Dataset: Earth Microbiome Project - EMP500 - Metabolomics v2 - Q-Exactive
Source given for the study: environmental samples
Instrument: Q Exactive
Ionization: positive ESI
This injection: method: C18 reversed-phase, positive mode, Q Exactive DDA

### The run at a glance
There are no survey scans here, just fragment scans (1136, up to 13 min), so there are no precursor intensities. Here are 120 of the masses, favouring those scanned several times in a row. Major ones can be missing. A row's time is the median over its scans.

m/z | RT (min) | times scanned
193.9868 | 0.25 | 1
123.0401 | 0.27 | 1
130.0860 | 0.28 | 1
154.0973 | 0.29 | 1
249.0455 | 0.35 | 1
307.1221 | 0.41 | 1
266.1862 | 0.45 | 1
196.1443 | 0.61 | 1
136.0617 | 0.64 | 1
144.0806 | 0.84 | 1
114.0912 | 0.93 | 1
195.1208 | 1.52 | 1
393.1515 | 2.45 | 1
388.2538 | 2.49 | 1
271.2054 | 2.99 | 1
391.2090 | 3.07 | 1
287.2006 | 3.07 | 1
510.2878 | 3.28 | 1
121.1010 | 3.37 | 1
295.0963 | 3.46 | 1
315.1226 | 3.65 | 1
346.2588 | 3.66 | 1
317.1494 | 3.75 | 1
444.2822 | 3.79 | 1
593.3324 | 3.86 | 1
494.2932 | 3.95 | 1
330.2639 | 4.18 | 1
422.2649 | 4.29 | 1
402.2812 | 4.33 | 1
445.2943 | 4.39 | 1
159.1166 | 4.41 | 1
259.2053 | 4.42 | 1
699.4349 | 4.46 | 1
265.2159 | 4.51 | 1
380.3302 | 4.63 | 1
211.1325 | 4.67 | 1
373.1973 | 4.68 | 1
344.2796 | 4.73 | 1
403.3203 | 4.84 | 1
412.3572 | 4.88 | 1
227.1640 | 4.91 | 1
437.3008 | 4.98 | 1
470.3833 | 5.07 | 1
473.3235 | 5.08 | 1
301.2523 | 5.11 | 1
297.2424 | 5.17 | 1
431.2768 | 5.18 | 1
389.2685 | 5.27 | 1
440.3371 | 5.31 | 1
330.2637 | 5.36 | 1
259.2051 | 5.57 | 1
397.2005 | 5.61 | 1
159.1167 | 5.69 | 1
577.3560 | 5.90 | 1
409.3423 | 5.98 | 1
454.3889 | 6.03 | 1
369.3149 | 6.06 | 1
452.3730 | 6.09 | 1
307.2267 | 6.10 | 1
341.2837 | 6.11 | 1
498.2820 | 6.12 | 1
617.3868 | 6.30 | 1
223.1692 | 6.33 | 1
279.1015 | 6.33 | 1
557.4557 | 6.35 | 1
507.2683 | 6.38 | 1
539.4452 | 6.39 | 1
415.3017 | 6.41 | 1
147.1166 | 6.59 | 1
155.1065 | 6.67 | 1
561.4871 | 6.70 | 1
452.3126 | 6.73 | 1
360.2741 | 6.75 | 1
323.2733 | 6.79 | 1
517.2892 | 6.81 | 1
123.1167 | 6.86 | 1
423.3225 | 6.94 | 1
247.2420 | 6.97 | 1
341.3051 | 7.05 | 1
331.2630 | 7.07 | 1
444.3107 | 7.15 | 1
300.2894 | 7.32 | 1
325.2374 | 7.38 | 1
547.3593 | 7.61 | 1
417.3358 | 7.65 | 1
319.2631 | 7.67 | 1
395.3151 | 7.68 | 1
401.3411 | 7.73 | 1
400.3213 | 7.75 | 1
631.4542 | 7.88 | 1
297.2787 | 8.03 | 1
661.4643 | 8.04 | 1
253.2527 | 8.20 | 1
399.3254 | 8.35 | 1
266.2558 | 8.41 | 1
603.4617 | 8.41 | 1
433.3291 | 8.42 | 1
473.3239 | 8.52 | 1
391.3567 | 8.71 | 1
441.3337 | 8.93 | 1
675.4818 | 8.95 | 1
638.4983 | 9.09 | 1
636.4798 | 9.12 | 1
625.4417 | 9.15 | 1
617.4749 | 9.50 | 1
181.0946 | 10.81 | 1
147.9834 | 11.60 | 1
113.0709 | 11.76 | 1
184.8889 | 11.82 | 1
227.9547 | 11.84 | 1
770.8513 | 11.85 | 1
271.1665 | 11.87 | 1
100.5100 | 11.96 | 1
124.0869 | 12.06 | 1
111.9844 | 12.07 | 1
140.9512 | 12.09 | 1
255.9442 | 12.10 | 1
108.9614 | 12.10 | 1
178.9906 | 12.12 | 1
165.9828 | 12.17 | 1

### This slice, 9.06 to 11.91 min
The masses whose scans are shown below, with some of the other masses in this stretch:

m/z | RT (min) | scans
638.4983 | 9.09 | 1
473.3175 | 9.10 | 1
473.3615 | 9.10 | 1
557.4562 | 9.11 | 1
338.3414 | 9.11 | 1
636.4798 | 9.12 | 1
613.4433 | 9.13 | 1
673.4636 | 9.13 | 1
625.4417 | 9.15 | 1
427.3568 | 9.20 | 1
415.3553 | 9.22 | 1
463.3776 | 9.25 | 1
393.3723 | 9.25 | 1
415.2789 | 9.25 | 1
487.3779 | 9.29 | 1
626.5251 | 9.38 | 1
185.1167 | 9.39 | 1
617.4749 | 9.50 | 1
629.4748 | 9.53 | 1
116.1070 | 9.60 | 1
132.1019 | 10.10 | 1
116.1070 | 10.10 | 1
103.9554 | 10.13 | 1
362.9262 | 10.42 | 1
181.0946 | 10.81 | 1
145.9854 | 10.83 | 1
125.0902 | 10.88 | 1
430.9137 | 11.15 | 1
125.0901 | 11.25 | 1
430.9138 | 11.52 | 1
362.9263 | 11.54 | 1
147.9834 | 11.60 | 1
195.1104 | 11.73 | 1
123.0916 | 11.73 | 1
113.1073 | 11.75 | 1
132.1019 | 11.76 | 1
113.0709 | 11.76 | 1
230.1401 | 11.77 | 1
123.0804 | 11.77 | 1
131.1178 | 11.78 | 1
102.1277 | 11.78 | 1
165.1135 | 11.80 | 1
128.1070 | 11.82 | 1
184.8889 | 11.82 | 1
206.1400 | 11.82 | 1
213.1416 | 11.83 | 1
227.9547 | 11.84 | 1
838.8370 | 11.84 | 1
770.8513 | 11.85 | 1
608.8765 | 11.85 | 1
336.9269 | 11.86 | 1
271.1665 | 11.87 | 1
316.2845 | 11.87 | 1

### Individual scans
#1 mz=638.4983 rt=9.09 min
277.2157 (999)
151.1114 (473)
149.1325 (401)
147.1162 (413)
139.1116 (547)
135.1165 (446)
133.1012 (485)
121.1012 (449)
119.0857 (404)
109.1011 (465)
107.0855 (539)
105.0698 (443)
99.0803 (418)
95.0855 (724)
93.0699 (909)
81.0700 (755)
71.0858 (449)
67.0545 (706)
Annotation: Best ion formula, uncertain: C37H68NO7+. (p = 0.70).
Peaks:
  67.0545 C5H7+
  71.0858 C5H11+
  81.0700 C6H9+
  93.0699 C7H9+
  95.0855 C7H11+
  99.0803 C6H11O+
  105.0698 C8H9+
  107.0855 C8H11+
  109.1011 C8H13+
  119.0857 C9H11+
  133.1012 C10H13+
  135.1165 C10H15+
  139.1116 C9H15O+
  147.1162 C11H15+
  149.1325 C11H17+
  151.1114 C10H15O+
  277.2157 C18H29O2+

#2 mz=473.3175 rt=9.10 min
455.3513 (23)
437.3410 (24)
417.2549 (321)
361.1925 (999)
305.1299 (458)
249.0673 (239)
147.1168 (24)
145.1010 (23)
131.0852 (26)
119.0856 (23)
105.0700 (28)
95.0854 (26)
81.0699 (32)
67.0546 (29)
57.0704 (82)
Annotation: Likely formula C29H45O3P ([M+H]+, ion C29H46O3P+). (p = 0.90).
Candidates for C29H45O3P [M+H]+, with the chance of each:
  CC(C)(C)c1ccc(OP(C)(=O)Oc2ccc(C(C)(C)C)cc2C(C)(C)C)c(C(C)(C)C)c1 25%
  bis(2,4-ditert-butylphenyl) methyl phosphite, COP(Oc1ccc(C(C)(C)C)cc1C(C)(C)C)Oc1ccc(C(C)(C)C)cc1C(C)(C)C 14%
  Cc1cc(C(C)(C)C)c(OP(O)Oc2ccc(C(C)(C)C)cc2C(C)(C)C)c(C(C)(C)C)c1 11%
  not listed 50%
Peaks:
  57.0704 C4H9+
  249.0673 C13H14O3P+
  305.1299 C17H22O3P+
  361.1925 C21H30O3P+
  417.2549 C25H38O3P+ (C4H8 lost)

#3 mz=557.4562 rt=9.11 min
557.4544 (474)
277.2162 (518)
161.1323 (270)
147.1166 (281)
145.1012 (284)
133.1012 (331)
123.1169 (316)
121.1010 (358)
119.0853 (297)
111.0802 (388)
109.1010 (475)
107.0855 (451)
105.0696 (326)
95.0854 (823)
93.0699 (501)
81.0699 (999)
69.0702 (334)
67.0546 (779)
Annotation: The ion is C36H61O4+. (p = 1.00).
Peaks:
  67.0546 C5H7+
  69.0702 C5H9+
  81.0699 C6H9+
  93.0699 C7H9+
  95.0854 C7H11+
  105.0696 C8H9+
  107.0855 C8H11+
  109.1010 C8H13+
  111.0802 C7H11O+
  119.0853 C9H11+
  123.1169 C9H15+
  133.1012 C10H13+
  145.1012 C11H13+
  147.1166 C11H15+
  161.1323 C12H17+
  277.2162 C18H29O2+
  557.4544 precursor

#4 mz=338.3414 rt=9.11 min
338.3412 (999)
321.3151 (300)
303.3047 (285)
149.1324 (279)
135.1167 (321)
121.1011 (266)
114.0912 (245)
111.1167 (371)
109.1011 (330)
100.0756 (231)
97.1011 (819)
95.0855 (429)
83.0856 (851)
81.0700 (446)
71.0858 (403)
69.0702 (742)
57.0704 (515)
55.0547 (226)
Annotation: Likely formula C22H43NO ([M+H]+, ion C22H44NO+). (p = 0.95).
Peaks:
  55.0547 C4H7+
  57.0704 C4H9+
  69.0702 C5H9+
  71.0858 C5H11+
  81.0700 C6H9+
  83.0856 C6H11+
  95.0855 C7H11+
  97.1011 C7H13+
  100.0756 C5H10NO+
  109.1011 C8H13+
  111.1167 C8H15+
  114.0912 C6H12NO+
  135.1167 C10H15+
  149.1324 C11H17+
  303.3047 C22H39+ (H2O + NH3 lost)
  321.3151 C22H41O+ (NH3 lost)
  338.3412 precursor

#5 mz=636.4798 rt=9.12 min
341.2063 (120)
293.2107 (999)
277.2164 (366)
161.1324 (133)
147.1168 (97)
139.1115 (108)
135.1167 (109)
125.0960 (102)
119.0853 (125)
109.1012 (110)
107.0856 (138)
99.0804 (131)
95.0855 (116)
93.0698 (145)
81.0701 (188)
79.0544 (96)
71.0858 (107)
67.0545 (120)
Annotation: By mass alone: 161.1324 C12H17+, 147.1168 C11H15+, 139.1115 C9H15O+, 135.1167 C10H15+, 125.0960 C8H13O+, 119.0853 C9H11+, 109.1012 C8H13+, 107.0856 C8H11+, 99.0804 C6H11O+, 95.0855 C7H11+, 93.0698 C7H9+, 81.0701 C6H9+, 79.0544 C6H7+, 71.0858 C5H11+, 67.0545 C5H7+.

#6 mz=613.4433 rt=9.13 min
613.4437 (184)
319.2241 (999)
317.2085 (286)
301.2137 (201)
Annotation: Best ion formula, uncertain: C36H62NaO6+. This scan alone may not settle the call. (p = 0.73).
Peaks:
  301.2137 C18H30NaO2+
  317.2085 C18H30NaO3+
  319.2241 C18H32NaO3+
  613.4437 precursor

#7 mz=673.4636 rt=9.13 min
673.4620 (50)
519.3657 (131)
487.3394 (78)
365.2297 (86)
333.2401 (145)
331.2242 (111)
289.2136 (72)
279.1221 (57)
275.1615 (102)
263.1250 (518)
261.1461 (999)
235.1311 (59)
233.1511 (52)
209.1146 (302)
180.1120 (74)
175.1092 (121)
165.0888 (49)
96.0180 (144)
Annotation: Best ion formula, uncertain: C38H66NaO8+. Another ion of the same compound would help confirm this. (p = 0.68).
Peaks:
  165.0888 C8H14NaO2+
  175.1092 C10H16NaO+
  209.1146 C10H18NaO3+
  233.1511 C13H22NaO2+
  235.1311 C12H20NaO3+
  261.1461 C14H22NaO3+
  263.1250 C13H20NaO4+
  275.1615 C15H24NaO3+
  279.1221 C15H19O5+
  289.2136 C17H30NaO2+
  331.2242 C19H32NaO3+
  333.2401 C19H34NaO3+
  365.2297 C19H34NaO5+
  487.3394 C28H48NaO5+
  519.3657 C29H52NaO6+
  673.4620 precursor

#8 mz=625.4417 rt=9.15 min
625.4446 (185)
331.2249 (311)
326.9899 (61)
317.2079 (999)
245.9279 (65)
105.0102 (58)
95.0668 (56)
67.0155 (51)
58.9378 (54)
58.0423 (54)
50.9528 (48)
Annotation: Best ion formula, uncertain: C37H62NaO6+. Another ion of the same compound would help confirm this. (p = 0.57).
Peaks:
  67.0155 C2H4NaO+
  317.2079 C18H30NaO3+
  331.2249 C19H32NaO3+
  625.4446 precursor

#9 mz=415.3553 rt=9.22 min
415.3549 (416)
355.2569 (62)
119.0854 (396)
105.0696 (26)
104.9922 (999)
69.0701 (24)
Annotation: Best ion formula, uncertain: C28H47O2+. This scan alone may not settle the call.

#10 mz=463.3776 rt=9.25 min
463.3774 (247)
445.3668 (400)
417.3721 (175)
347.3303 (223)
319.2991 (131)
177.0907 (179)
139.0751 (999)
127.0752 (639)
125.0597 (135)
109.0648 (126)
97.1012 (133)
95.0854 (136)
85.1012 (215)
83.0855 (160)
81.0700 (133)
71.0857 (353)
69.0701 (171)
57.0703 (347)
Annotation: The ion is C29H51O4+. (p = 0.98).
Peaks:
  57.0703 C4H9+
  69.0701 C5H9+
  71.0857 C5H11+
  81.0700 C6H9+
  83.0855 C6H11+
  85.1012 C6H13+
  95.0854 C7H11+
  97.1012 C7H13+
  109.0648 C7H9O+
  125.0597 C7H9O2+
  127.0752 C7H11O2+
  139.0751 C8H11O2+
  177.0907 C11H13O2+
  319.2991 C22H39O+
  347.3303 C24H43O+
  417.3721 C28H49O2+ (CH2O2 lost)
  445.3668 C29H49O3+ (H2O lost)
  463.3774 precursor

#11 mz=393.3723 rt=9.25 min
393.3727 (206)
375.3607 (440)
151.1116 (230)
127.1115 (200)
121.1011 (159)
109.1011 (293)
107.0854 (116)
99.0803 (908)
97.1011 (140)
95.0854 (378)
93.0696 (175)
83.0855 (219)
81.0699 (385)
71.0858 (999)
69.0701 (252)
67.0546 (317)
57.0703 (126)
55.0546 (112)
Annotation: Probably FA 26:2, C26H48O2, as [M+H]+. (p = 0.75).
Peaks:
  55.0546 C4H7+
  57.0703 C4H9+
  67.0546 C5H7+
  69.0701 C5H9+
  71.0858 C5H11+
  81.0699 C6H9+
  83.0855 C6H11+
  93.0696 C7H9+
  95.0854 C7H11+
  97.1011 C7H13+
  99.0803 C6H11O+
  107.0854 C8H11+
  109.1011 C8H13+
  127.1115 C8H15O+
  151.1116 C10H15O+
  393.3727 precursor

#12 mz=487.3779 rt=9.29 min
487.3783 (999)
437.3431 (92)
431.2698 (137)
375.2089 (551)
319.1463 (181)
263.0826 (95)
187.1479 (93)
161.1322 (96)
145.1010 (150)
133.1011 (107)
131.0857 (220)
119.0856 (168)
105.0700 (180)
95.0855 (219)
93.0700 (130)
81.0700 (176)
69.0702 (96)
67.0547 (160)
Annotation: The ion is C31H51O4+. (p = 0.99).
Peaks:
  67.0547 C5H7+
  69.0702 C5H9+
  81.0700 C6H9+
  93.0700 C7H9+
  95.0855 C7H11+
  105.0700 C8H9+
  119.0856 C9H11+
  131.0857 C10H11+
  133.1011 C10H13+
  145.1010 C11H13+
  161.1322 C12H17+
  187.1479 C14H19+
  487.3783 precursor

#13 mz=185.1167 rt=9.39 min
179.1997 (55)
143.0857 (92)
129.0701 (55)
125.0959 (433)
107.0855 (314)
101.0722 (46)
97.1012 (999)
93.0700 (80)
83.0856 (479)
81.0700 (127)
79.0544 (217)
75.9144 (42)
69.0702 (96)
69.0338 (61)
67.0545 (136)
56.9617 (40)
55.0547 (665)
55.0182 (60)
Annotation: The ion is C10H17O3+. (p = 1.00).
Peaks:
  55.0182 C3H3O+
  55.0547 C4H7+
  67.0545 C5H7+
  69.0338 C4H5O+
  69.0702 C5H9+
  79.0544 C6H7+
  81.0700 C6H9+
  83.0856 C6H11+
  93.0700 C7H9+ (C3H8O3 lost)
  97.1012 C7H13+ (C3H4O3 lost)
  107.0855 C8H11+ (C2H6O3 lost)
  125.0959 C8H13O+ (C2H4O2 lost)

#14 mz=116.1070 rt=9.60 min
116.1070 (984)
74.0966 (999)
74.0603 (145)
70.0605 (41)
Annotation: The ion is C6H14NO+. (p = 1.00). Class: Carboxylic acids and derivatives.
Peaks:
  74.0603 C3H8NO+ (C3H6 lost)
  74.0966 C4H12N+ (C2H2O lost)
  116.1070 precursor

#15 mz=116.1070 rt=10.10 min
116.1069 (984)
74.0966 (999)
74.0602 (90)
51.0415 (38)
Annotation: The ion is C6H14NO+. (p = 1.00).
Peaks:
  74.0602 C3H8NO+ (C3H6 lost)
  74.0966 C4H12N+ (C2H2O lost)
  116.1069 precursor

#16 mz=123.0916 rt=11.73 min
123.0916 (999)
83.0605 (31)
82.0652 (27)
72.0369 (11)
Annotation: The ion is C7H11N2+. (p = 0.99).
Peaks:
  82.0652 C5H8N+ (C2H3N lost)
  83.0605 C4H7N2+ (C3H4 lost)
  123.0916 precursor

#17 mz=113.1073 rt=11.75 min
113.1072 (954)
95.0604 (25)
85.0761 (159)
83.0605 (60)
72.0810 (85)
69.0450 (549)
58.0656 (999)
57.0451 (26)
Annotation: Likely formula C6H12N2 ([M+H]+, ion C6H13N2+). (p = 0.81).
Candidates for C6H13N2 [M]+, with the chance of each:
  cyanomethyl-ethyl-dimethylazanium, CC[N+](C)(C)CC#N 15%
  not listed 85%
Peaks:
  58.0656 C3H8N+ (C3H5N lost)
  69.0450 C3H5N2+ (C3H8 lost)
  72.0810 C4H10N+ (C2H3N lost)
  83.0605 C4H7N2+ (C2H6 lost)
  85.0761 C4H9N2+ (C2H4 lost)
  113.1072 precursor

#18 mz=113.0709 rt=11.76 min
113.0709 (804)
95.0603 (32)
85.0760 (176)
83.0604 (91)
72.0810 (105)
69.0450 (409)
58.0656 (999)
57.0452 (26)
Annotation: The ion is C5H9N2O+. (p = 1.00).
Peaks:
  58.0656 C3H8N+ (C2HNO lost)
  69.0450 C3H5N2+ (C2H4O lost)
  83.0604 C4H7N2+ (CH2O lost)
  85.0760 C4H9N2+ (CO lost)
  113.0709 precursor

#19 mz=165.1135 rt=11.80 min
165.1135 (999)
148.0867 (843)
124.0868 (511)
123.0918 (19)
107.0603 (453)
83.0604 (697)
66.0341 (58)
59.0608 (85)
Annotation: The ion is C8H13N4+. (p = 1.00).
Peaks:
  59.0608 C2H7N2+
  66.0341 C4H4N+ (C4H9N3 lost)
  83.0604 C4H7N2+ (C4H6N2 lost)
  107.0603 C6H7N2+ (C2H6N2 lost)
  124.0868 C6H10N3+ (C2H3N lost)
  148.0867 C8H10N3+ (NH3 lost)
  165.1135 precursor

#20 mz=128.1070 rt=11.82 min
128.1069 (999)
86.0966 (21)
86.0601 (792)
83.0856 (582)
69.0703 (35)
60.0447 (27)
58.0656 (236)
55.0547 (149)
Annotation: The ion is C7H14NO+. (p = 1.00).
Peaks:
  55.0547 C4H7+ (C3H7NO lost)
  58.0656 C3H8N+ (C4H6O lost)
  69.0703 C5H9+ (C2H5NO lost)
  83.0856 C6H11+ (CH3NO lost)
  86.0601 C4H8NO+ (C3H6 lost)
  128.1069 precursor

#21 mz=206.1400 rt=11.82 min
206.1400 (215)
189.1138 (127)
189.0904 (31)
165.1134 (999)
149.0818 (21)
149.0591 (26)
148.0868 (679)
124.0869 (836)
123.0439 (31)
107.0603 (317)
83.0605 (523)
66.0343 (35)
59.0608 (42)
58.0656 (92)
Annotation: The ion is C10H16N5+. (p = 1.00).
Peaks:
  58.0656 C3H8N+
  59.0608 C2H7N2+
  83.0605 C4H7N2+
  107.0603 C6H7N2+ (C4H9N3 lost)
  124.0869 C6H10N3+ (C4H6N2 lost)
  148.0868 C8H10N3+ (C2H6N2 lost)
  165.1134 C8H13N4+ (C2H3N lost)
  189.1138 C10H13N4+ (NH3 lost)
  206.1400 precursor

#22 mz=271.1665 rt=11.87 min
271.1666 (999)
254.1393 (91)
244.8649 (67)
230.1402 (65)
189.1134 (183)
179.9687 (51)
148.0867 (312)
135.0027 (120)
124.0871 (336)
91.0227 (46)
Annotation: Best ion formula, uncertain: C14H19N6+. (p = 0.58).
Peaks:
  124.0871 C6H10N3+
  148.0867 C8H10N3+
  189.1134 C10H13N4+ (C4H6N2 lost)
  230.1402 C12H16N5+ (C2H3N lost)
  254.1393 C14H16N5+ (NH3 lost)
  271.1666 precursor

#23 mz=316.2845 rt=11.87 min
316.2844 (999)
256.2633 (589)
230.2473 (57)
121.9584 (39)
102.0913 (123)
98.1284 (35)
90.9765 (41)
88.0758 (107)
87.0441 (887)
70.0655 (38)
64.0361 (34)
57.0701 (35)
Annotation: Likely formula C18H37NO3 ([M+H]+, ion C18H38NO3+). (p = 0.81).
Candidates for C18H37NO3 [M+H]+, with the chance of each:
  2-[dodecyl(2-hydroxyethyl)amino]ethyl acetate, CCCCCCCCCCCCN(CCO)CCOC(C)=O 57%
  not listed 43%
Peaks:
  70.0655 C4H8N+
  87.0441 C4H7O2+
  88.0758 C4H10NO+
  102.0913 C5H12NO+
  230.2473 C14H32NO+ (C4H6O2 lost)
  256.2633 C16H34NO+ (C2H4O2 lost)
  316.2844 precursor

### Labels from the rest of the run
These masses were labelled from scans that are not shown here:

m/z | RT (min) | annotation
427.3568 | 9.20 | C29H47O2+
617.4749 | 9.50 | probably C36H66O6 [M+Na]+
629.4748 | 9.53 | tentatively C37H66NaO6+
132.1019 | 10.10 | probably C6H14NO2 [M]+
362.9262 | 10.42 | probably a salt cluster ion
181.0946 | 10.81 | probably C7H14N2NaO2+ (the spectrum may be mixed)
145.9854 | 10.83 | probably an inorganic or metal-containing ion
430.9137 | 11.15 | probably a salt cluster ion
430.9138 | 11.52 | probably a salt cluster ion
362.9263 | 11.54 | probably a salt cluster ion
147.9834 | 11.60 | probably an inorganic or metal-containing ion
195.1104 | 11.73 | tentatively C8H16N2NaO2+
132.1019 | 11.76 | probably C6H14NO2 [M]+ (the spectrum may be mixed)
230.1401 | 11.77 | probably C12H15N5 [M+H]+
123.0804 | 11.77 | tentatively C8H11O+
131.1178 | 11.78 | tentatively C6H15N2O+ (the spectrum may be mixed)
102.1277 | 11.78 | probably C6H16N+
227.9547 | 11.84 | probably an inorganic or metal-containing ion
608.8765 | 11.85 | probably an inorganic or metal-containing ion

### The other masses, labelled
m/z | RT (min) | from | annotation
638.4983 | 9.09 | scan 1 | tentatively C37H68NO7+
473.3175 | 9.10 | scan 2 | probably C29H45O3P [M+H]+
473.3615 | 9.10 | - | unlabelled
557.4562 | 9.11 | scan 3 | C36H61O4+
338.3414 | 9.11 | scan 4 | probably C22H43NO [M+H]+
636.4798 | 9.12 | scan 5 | unlabelled
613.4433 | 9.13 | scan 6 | tentatively C36H62NaO6+
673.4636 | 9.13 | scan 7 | tentatively C38H66NaO8+
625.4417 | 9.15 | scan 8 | tentatively C37H62NaO6+
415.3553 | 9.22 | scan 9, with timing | tentatively C28H47O2+, though it may just be [M+Na]+ of the molecule that gives 393.3723 (likely FA 26:2)
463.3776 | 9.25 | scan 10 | C29H51O4+
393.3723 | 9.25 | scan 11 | likely FA 26:2, C26H48O2 [M+H]+
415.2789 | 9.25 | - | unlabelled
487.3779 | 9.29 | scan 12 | C31H51O4+
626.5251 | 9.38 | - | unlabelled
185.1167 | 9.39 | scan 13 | C10H17O3+
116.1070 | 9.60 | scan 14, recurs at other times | C6H14NO+ (perhaps background, or a peak's tail)
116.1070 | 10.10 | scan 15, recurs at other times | C6H14NO+ (perhaps background, or a peak's tail)
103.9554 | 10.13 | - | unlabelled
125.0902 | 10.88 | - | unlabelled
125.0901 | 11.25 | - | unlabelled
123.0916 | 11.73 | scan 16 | C7H11N2+
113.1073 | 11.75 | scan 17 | probably C6H12N2 [M+H]+
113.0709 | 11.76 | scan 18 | C5H9N2O+
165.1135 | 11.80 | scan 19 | C8H13N4+
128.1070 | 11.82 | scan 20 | C7H14NO+
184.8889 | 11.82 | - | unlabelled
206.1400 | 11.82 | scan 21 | C10H16N5+
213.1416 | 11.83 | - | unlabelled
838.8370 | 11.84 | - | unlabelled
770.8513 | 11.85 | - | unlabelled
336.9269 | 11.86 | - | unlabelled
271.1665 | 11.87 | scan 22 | tentatively C14H19N6+
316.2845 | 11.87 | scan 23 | probably C18H37NO3 [M+H]+